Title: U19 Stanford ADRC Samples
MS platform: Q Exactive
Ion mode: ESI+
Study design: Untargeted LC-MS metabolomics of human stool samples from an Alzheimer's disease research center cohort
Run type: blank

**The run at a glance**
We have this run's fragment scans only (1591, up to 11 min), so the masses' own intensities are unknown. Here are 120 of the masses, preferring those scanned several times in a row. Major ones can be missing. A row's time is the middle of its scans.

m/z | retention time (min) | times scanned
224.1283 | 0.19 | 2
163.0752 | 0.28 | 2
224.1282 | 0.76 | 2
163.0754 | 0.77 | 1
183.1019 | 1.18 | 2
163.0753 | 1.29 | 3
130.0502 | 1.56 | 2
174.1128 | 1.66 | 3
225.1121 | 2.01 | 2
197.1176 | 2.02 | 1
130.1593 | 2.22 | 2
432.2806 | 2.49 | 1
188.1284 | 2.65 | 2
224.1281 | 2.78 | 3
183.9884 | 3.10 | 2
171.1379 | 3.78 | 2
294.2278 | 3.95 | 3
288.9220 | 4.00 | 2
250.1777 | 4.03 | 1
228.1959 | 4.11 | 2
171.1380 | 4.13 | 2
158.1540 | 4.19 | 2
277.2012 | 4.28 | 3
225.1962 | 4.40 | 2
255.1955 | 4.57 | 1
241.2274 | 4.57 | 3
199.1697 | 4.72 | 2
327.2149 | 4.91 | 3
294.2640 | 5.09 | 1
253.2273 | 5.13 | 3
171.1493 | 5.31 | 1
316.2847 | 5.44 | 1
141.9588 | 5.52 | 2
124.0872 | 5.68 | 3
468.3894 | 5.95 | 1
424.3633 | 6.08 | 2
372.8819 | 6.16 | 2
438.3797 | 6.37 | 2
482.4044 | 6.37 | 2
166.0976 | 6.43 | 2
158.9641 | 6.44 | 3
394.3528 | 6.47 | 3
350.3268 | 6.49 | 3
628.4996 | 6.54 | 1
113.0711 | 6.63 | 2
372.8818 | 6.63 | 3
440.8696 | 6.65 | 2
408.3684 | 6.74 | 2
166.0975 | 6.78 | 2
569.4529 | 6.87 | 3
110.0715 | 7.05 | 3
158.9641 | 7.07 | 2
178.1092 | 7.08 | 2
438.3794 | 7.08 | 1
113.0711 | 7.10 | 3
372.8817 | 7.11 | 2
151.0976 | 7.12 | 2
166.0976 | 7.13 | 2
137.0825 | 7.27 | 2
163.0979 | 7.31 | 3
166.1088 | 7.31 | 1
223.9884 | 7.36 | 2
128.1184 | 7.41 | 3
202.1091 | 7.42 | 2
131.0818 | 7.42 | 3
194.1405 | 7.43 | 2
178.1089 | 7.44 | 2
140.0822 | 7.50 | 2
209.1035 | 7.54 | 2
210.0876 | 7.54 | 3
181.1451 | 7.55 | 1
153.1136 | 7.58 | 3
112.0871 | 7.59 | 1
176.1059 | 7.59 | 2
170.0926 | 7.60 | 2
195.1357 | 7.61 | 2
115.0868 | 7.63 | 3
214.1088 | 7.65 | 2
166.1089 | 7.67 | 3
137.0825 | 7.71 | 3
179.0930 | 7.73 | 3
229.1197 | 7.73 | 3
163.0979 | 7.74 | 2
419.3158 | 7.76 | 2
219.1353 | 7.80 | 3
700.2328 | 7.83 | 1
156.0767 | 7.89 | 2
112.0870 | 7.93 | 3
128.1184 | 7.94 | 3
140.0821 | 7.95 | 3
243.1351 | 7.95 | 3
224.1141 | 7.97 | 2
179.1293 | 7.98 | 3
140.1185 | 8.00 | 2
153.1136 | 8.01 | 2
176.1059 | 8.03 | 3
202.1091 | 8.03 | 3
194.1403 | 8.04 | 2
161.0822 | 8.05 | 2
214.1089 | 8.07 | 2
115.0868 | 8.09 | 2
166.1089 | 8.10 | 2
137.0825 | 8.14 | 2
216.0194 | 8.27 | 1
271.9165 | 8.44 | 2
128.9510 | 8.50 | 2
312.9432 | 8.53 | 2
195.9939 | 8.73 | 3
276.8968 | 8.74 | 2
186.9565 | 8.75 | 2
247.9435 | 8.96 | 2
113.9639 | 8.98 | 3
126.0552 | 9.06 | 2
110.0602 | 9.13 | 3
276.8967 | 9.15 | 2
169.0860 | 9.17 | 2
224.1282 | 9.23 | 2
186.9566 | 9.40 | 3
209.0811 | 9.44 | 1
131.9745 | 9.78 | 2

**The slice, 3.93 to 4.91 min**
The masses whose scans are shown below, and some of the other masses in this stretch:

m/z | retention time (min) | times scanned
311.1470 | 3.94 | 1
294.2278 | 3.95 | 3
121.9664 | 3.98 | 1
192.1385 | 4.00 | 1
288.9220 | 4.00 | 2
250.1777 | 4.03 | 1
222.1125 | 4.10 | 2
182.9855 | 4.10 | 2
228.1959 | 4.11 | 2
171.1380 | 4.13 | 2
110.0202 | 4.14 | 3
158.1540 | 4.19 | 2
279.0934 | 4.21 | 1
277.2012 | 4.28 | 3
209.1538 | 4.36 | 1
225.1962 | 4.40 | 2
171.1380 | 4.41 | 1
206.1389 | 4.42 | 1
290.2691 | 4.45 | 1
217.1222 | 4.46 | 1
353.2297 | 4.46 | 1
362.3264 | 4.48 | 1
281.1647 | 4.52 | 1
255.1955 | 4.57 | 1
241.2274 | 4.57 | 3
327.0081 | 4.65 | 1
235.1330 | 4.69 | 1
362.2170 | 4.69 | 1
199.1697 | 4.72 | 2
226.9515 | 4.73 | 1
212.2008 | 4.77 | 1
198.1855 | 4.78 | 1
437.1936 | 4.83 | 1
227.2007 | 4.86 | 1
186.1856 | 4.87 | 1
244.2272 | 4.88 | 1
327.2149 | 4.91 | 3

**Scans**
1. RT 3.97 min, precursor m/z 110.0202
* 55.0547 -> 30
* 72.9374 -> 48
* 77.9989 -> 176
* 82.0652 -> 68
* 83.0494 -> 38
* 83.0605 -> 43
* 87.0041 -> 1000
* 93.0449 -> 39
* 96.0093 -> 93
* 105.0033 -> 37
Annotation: Reads as inorganic or metal-containing ion. This scan alone may not settle the call. Confidence 0.89.

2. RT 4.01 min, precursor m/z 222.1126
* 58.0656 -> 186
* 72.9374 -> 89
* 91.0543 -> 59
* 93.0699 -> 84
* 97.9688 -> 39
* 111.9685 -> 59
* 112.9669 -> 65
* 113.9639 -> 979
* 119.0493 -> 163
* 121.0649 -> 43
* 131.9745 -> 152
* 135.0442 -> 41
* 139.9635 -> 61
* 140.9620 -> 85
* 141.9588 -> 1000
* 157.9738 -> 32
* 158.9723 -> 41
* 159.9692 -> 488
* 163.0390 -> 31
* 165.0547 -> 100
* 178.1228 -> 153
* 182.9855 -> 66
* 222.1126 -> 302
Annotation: Ion formula probably C12H16NO3+. Some main peaks are unassigned, so the spectrum may be mixed.

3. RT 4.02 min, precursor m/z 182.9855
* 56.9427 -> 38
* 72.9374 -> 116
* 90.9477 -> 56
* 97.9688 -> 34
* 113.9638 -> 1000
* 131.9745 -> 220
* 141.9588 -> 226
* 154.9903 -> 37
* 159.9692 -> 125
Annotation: Reads as inorganic or metal-containing ion. Confidence 0.80.

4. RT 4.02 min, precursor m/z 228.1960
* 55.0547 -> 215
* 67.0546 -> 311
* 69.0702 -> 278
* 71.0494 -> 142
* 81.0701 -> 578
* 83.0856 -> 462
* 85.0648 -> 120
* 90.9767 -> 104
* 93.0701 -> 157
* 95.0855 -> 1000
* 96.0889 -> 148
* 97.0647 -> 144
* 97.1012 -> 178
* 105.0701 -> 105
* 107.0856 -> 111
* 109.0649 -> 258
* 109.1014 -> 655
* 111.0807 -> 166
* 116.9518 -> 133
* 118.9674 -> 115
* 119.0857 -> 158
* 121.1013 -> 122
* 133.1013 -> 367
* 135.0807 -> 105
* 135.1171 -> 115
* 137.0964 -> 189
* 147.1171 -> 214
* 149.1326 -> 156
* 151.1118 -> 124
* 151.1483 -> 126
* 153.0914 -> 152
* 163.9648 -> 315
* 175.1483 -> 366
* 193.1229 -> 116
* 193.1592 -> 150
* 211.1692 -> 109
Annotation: Ion formula C13H26NO2+; adduct and structure open. Confidence 1.00. Likely class: Fatty Acyls.
Assigned peaks:
211.1692 = C13H23O2+ loss of NH3
193.1592 = C13H21O+ loss of H2O + NH3
175.1483 = C13H19+ loss of 2 H2O + NH3
151.1483 = C11H19+ loss of C2H7NO2
151.1118 = C10H15O+
149.1326 = C11H17+
147.1171 = C11H15+
135.1171 = C10H15+
133.1013 = C10H13+
121.1013 = C9H13+
119.0857 = C9H11+
111.0807 = C7H11O+
109.1014 = C8H13+
109.0649 = C7H9O+
107.0856 = C8H11+
105.0701 = C8H9+
97.1012 = C7H13+
97.0647 = C6H9O+
95.0855 = C7H11+
93.0701 = C7H9+
85.0648 = C5H9O+
83.0856 = C6H11+
81.0701 = C6H9+
71.0494 = C4H7O+
69.0702 = C5H9+
67.0546 = C5H7+
55.0547 = C4H7+

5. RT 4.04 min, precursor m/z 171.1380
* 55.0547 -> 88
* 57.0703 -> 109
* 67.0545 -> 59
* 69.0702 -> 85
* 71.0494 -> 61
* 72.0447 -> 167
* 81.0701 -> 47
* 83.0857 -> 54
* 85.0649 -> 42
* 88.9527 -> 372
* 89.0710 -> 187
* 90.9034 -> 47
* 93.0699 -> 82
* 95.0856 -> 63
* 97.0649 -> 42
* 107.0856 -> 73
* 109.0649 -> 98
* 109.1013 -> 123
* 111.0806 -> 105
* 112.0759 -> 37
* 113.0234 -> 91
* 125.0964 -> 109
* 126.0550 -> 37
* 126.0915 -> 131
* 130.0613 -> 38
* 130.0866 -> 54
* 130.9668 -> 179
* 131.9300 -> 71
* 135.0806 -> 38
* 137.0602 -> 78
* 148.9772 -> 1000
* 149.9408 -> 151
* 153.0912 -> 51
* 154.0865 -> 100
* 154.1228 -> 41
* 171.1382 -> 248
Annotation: C10H19O2+; most likely C10H18O2 as [M+H]+. No structure assigned. Some main peaks are unassigned, so the spectrum may be mixed.

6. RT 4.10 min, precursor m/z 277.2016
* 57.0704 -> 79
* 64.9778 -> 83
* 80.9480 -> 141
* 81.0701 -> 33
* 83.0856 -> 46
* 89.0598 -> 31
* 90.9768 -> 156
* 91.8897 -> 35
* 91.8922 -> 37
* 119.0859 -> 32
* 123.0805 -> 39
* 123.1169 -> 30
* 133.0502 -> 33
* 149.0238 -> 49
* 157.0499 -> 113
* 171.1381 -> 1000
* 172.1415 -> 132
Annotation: C14H29O5+; most likely C14H28O5 as [M+H]+. No structure assigned. Confidence 0.97. Likely class: Fatty Acyls.
Assigned peaks:
171.1381 = C10H19O2+
83.0856 = C6H11+
57.0704 = C4H9+
Possible structures for C14H28O5 [M+H]+ (probability):
2-[2-(2-hydroxyethoxy)ethoxy]ethyl octanoate, CCCCCCCC(=O)OCCOCCOCCO, p=0.17
2-[2-(2-hydroxyethoxy)ethoxy]ethyl 2-ethylhexanoate, CCCCC(CC)C(=O)OCCOCCOCCO, p=0.11
2-[2-(2-hydroxyethoxy)ethoxy]ethyl 2-propylpentanoate, CCCC(CCC)C(=O)OCCOCCOCCO, p=0.07
not listed, p=0.65

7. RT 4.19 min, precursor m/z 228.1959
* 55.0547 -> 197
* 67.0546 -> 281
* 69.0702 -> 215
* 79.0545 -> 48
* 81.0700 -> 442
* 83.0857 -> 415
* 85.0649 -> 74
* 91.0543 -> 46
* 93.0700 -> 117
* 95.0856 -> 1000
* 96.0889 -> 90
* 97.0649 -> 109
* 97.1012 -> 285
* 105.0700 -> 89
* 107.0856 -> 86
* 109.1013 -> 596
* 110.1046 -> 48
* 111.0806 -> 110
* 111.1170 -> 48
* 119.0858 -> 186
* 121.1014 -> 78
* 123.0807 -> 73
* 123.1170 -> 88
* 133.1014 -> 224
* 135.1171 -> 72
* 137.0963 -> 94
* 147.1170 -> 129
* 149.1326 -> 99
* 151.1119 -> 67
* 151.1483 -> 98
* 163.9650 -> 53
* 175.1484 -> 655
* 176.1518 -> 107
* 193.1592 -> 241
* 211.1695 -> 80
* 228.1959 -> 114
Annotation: Ion formula C13H26NO2+; adduct and structure open. Confidence 1.00. Likely class: Fatty Acyls.
Assigned peaks:
228.1959 = C13H26NO2+ precursor
211.1695 = C13H23O2+ loss of NH3
193.1592 = C13H21O+ loss of H2O + NH3
175.1484 = C13H19+ loss of 2 H2O + NH3
151.1483 = C11H19+ loss of C2H7NO2
151.1119 = C10H15O+
149.1326 = C11H17+
147.1170 = C11H15+
135.1171 = C10H15+
133.1014 = C10H13+
123.1170 = C9H15+
123.0807 = C8H11O+
121.1014 = C9H13+
119.0858 = C9H11+
111.1170 = C8H15+
111.0806 = C7H11O+
109.1013 = C8H13+
107.0856 = C8H11+
105.0700 = C8H9+
97.1012 = C7H13+
97.0649 = C6H9O+
95.0856 = C7H11+
93.0700 = C7H9+
91.0543 = C7H7+
85.0649 = C5H9O+
83.0857 = C6H11+
81.0700 = C6H9+
79.0545 = C6H7+
69.0702 = C5H9+
67.0546 = C5H7+
55.0547 = C4H7+

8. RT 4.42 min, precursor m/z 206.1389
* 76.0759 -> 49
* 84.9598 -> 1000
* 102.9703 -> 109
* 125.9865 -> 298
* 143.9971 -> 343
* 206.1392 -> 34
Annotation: Ion formula C9H20NO4+; adduct and structure open. Some main peaks are unassigned, so the spectrum may be mixed.

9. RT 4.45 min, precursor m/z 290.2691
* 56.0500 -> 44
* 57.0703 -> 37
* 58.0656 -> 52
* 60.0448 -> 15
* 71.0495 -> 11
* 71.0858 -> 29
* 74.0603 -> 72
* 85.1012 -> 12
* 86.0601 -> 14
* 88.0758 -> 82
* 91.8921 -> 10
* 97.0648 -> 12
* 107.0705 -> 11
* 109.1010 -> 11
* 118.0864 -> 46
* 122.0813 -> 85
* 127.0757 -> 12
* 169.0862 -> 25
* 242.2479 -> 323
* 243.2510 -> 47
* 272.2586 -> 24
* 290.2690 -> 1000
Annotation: Ion formula C16H36NO3+; adduct and structure open. Confidence 0.99. Likely class: Organonitrogen compounds.
Assigned peaks:
290.2690 = C16H36NO3+ precursor
272.2586 = C16H34NO2+ loss of H2O
242.2479 = C15H32NO+ loss of CH4O2
122.0813 = C4H12NO3+
118.0864 = C5H12NO2+
88.0758 = C4H10NO+
86.0601 = C4H8NO+
74.0603 = C3H8NO+
71.0858 = C5H11+
60.0448 = C2H6NO+
58.0656 = C3H8N+
57.0703 = C4H9+
56.0500 = C3H6N+

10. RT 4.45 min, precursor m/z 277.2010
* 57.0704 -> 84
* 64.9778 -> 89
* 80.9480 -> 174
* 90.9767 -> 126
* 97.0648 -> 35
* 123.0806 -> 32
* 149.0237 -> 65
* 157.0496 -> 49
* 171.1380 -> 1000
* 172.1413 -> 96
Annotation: C14H29O5+; most likely C14H28O5 as [M+H]+. No structure assigned. Confidence 0.99. Likely class: Fatty Acyls.
Assigned peaks:
171.1380 = C10H19O2+
57.0704 = C4H9+
Possible structures for C14H28O5 [M+H]+ (probability):
2-[2-(2-hydroxyethoxy)ethoxy]ethyl octanoate, CCCCCCCC(=O)OCCOCCOCCO, p=0.17
2-[2-(2-hydroxyethoxy)ethoxy]ethyl 2-ethylhexanoate, CCCCC(CC)C(=O)OCCOCCOCCO, p=0.11
2-[2-(2-hydroxyethoxy)ethoxy]ethyl 2-propylpentanoate, CCCC(CCC)C(=O)OCCOCCOCCO, p=0.07
not listed, p=0.65

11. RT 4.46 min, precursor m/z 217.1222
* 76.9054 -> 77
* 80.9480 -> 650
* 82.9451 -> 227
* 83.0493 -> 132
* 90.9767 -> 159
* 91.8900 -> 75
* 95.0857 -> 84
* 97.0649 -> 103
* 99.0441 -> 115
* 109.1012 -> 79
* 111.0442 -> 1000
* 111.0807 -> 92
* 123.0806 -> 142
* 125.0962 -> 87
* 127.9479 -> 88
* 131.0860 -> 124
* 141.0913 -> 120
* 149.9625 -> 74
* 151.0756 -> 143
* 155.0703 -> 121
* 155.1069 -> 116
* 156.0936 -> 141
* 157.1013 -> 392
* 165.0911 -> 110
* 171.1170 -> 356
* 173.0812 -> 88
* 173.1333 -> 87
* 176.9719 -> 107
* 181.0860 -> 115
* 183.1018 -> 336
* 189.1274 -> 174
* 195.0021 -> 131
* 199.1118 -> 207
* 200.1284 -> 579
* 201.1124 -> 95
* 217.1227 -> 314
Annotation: Ion formula C14H17O2+; adduct and structure open. Confidence 0.91.
Assigned peaks:
217.1227 = C14H17O2+ precursor
199.1118 = C14H15O+ loss of H2O
189.1274 = C13H17O+ loss of CO
173.1333 = C13H17+ loss of CO2
171.1170 = C13H15+ loss of CH2O2
165.0911 = C10H13O2+ loss of C4H4
157.1013 = C12H13+ loss of C2H4O2
156.0936 = C12H12+•
151.0756 = C9H11O2+ loss of C5H6
141.0913 = C8H13O2+ loss of C6H4
131.0860 = C10H11+ loss of C4H6O2
125.0962 = C8H13O+ loss of C6H4O
123.0806 = C8H11O+ loss of C6H6O
111.0807 = C7H11O+
111.0442 = C6H7O2+
109.1012 = C8H13+
99.0441 = C5H7O2+
97.0649 = C6H9O+
95.0857 = C7H11+
83.0493 = C5H7O+
Possible structures for C14H16O2 [M+H]+ (probability):
Acylfulvene, CC1=CC2=C(C)C3(CC3)C(C)(O)C(=O)C2=C1, p=0.20
Cc1cc2c(c3c1CC(C)(C)C3)COC2=O, p=0.03
not listed, p=0.77

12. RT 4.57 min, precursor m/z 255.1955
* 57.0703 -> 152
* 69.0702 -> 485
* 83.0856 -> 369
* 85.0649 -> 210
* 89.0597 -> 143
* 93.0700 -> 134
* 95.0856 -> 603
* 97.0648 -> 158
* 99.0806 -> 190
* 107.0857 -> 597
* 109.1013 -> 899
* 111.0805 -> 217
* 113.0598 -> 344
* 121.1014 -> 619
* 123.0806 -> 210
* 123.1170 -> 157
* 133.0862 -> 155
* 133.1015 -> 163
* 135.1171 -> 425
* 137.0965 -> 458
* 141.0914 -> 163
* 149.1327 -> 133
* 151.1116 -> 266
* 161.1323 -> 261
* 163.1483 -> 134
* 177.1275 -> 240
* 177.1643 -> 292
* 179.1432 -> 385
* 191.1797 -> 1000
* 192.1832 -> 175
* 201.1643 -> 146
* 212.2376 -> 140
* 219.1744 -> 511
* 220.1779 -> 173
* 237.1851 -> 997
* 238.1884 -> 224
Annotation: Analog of 1-methyl-4-(6-methylhept-5-en-2-yl)-2,3-dioxabicyclo[2.2.2]oct-5-ene (CC(C)=CCCC(C)C12C=CC(C)(CC1)OO2); mass difference +18.0106, +H2O. Ion formula C15H27O3+. The scaffold is a hypothesis.
Assigned peaks:
237.1851 = C15H25O2+ loss of H2O
219.1744 = C15H23O+ loss of 2 H2O
201.1643 = C15H21+ loss of 3 H2O
191.1797 = C14H23+ loss of CH2O2 + H2O
179.1432 = C12H19O+ loss of C3H8O2
177.1643 = C13H21+ loss of C2H6O3
177.1275 = C12H17O+
161.1323 = C12H17+
151.1116 = C10H15O+
149.1327 = C11H17+
141.0914 = C8H13O2+
137.0965 = C9H13O+
135.1171 = C10H15+
133.1015 = C10H13+
123.1170 = C9H15+
123.0806 = C8H11O+
121.1014 = C9H13+
113.0598 = C6H9O2+
111.0805 = C7H11O+
109.1013 = C8H13+
107.0857 = C8H11+
99.0806 = C6H11O+
97.0648 = C6H9O+
95.0856 = C7H11+
93.0700 = C7H9+
85.0649 = C5H9O+
83.0856 = C6H11+
69.0702 = C5H9+
57.0703 = C4H9+

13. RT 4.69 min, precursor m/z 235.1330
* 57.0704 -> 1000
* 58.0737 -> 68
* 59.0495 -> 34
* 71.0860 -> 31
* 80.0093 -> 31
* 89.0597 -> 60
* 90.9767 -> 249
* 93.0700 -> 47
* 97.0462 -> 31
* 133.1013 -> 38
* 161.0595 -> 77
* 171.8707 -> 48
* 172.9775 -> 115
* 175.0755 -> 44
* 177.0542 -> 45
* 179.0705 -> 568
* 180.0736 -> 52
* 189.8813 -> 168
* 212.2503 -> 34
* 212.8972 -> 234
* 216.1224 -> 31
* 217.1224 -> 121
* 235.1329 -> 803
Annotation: C14H19O3+; most likely C14H18O3 as [M+H]+. No structure assigned. Confidence 0.93.
Assigned peaks:
235.1329 = C14H19O3+ precursor
217.1224 = C14H17O2+ loss of H2O
179.0705 = C10H11O3+ loss of C4H8
177.0542 = C10H9O3+ loss of C4H10
175.0755 = C11H11O2+ loss of C3H8O
161.0595 = C10H9O2+ loss of C4H10O
93.0700 = C7H9+
57.0704 = C4H9+
Possible structures for C14H18O3 [M+H]+ (probability):
7-tert-butyl-5,8-dihydroxy-3,4-dihydro-2H-naphthalen-1-one, CC(C)(C)c1cc(O)c2c(c1O)C(=O)CCC2, p=0.09
1-(3-acetyl-5-tert-butyl-2-hydroxyphenyl)ethanone, CC(=O)c1cc(C(C)(C)C)cc(C(C)=O)c1O, p=0.04
CC(C)(C)c1cc(C(=O)O)c(O)c2c1CCC2, p=0.04
not listed, p=0.83

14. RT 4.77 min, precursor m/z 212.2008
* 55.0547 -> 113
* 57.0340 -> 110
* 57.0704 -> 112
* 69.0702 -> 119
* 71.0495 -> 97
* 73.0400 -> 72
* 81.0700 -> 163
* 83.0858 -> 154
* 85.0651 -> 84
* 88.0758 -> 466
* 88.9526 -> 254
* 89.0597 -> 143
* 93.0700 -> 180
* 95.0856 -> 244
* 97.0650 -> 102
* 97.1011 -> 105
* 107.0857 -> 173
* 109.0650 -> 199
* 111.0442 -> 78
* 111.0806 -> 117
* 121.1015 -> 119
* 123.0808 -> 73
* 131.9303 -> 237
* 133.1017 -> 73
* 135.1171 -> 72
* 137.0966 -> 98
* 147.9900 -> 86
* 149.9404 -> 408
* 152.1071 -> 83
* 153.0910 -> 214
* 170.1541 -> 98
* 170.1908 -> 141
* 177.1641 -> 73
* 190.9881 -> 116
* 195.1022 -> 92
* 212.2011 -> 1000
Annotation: Ion formula C13H26NO+; adduct and structure open. Confidence 0.94.
Assigned peaks:
212.2011 = C13H26NO+ precursor
177.1641 = C13H21+ loss of H2O + NH3
170.1908 = C11H24N+ loss of C2H2O
170.1541 = C10H20NO+ loss of C3H6
135.1171 = C10H15+
111.0806 = C7H11O+
109.0650 = C7H9O+
107.0857 = C8H11+
97.1011 = C7H13+
97.0650 = C6H9O+
95.0856 = C7H11+
93.0700 = C7H9+
85.0651 = C5H9O+
83.0858 = C6H11+
81.0700 = C6H9+
71.0495 = C4H7O+
69.0702 = C5H9+
57.0704 = C4H9+
57.0340 = C3H5O+
55.0547 = C4H7+

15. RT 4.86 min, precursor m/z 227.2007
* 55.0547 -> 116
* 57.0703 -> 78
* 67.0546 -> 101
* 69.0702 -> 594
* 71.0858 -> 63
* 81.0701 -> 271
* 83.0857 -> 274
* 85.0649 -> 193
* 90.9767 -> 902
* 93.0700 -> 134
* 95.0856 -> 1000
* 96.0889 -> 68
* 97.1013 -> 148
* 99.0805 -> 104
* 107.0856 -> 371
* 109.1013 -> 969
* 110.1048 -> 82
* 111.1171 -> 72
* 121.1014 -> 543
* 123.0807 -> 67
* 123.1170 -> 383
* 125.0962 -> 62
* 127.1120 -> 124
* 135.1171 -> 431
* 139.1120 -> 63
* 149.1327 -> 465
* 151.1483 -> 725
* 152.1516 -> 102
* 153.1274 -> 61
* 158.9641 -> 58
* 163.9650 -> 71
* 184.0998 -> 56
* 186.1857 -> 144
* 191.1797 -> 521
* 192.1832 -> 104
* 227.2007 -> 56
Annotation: C14H27O2+; most likely C14H26O2 as [M+H]+. No structure assigned. Confidence 0.98.
Assigned peaks:
227.2007 = C14H27O2+ precursor
191.1797 = C14H23+ loss of 2 H2O
153.1274 = C10H17O+ loss of C4H10O
151.1483 = C11H19+ loss of C3H8O2
149.1327 = C11H17+
139.1120 = C9H15O+ loss of C5H12O
127.1120 = C8H15O+
125.0962 = C8H13O+
123.1170 = C9H15+
123.0807 = C8H11O+
121.1014 = C9H13+
111.1171 = C8H15+
109.1013 = C8H13+
107.0856 = C8H11+
99.0805 = C6H11O+
97.1013 = C7H13+
95.0856 = C7H11+
93.0700 = C7H9+
85.0649 = C5H9O+
83.0857 = C6H11+
81.0701 = C6H9+
71.0858 = C5H11+
69.0702 = C5H9+
67.0546 = C5H7+
57.0703 = C4H9+
55.0547 = C4H7+

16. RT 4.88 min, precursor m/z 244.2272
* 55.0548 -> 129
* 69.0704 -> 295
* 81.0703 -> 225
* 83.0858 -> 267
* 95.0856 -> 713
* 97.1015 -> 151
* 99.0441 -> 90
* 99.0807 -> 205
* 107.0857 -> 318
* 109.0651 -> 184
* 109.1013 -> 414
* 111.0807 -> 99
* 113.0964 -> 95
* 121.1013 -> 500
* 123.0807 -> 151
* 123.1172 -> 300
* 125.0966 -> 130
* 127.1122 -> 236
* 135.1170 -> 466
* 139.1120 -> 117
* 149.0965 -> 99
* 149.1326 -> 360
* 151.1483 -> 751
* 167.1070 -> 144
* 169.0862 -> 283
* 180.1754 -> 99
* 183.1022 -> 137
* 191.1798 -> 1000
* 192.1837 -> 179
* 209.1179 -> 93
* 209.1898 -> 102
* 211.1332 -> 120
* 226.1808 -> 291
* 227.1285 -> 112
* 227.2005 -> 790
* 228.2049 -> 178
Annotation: Appears at about the same time as scan 15, and together they fit one molecule, C14H26O2, as [M+H]+ there and [M+NH4]+ here. So this ion is probably C14H30NO2+.
Assigned peaks:
227.2005 = C14H27O2+ loss of NH3
209.1898 = C14H25O+ loss of H2O + NH3
191.1798 = C14H23+ loss of 2 H2O + NH3
180.1754 = C12H22N+
151.1483 = C11H19+
149.1326 = C11H17+
127.1122 = C8H15O+
125.0966 = C8H13O+
123.1172 = C9H15+
123.0807 = C8H11O+
121.1013 = C9H13+
113.0964 = C7H13O+
111.0807 = C7H11O+
109.1013 = C8H13+
109.0651 = C7H9O+
107.0857 = C8H11+
99.0807 = C6H11O+
99.0441 = C5H7O2+
97.1015 = C7H13+
95.0856 = C7H11+
83.0858 = C6H11+
81.0703 = C6H9+
69.0704 = C5H9+
55.0548 = C4H7+

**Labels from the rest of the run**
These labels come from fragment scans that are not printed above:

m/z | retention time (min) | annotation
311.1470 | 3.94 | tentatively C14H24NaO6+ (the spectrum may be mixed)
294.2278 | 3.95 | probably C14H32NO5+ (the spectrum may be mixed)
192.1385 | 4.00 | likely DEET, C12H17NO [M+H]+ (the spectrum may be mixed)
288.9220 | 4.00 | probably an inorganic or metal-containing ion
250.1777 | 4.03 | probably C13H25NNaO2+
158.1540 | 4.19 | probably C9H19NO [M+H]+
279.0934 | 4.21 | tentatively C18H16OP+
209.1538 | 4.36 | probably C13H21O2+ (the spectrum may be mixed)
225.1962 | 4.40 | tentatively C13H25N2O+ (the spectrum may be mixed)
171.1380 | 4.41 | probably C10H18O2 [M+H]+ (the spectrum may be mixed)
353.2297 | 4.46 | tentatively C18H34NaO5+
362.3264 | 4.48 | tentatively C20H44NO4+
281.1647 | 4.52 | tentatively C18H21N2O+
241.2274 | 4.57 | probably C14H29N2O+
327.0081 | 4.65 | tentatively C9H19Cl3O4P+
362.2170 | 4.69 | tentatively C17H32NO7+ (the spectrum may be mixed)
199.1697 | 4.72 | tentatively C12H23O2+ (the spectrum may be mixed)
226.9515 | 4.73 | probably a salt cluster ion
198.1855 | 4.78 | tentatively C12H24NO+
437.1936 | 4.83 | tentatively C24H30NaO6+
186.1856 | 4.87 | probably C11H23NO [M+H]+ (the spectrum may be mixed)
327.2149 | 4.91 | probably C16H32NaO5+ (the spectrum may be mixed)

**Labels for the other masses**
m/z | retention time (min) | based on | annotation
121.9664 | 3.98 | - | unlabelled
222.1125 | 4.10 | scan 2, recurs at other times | tentatively C12H16NO3+ (the spectrum may be mixed) (perhaps background, or a peak's tail)
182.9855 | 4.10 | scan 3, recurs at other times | probably an inorganic or metal-containing ion (perhaps background, or a peak's tail)
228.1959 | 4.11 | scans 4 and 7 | C13H26NO2+
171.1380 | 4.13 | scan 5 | probably C10H18O2 [M+H]+ (the spectrum may be mixed)
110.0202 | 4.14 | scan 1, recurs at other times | probably an inorganic or metal-containing ion (perhaps background, or a peak's tail)
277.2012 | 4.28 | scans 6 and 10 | probably C14H28O5 [M+H]+
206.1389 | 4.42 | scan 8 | probably C9H20NO4+ (the spectrum may be mixed)
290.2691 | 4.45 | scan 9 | C16H36NO3+
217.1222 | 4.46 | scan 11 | C14H17O2+
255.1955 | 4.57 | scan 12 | C15H27O3+
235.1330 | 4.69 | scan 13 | probably C14H18O3 [M+H]+
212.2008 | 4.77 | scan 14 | C13H26NO+
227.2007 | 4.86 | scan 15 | probably C14H26O2 [M+H]+
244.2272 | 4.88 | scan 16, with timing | probably [M+NH4]+ of the molecule that gives 227.2007 (C14H26O2)

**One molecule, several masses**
- At 4.86 min, 2 masses probably come from one molecule, C14H26O2: 227.2007 [M+H]+ and 244.2272 [M+NH4]+.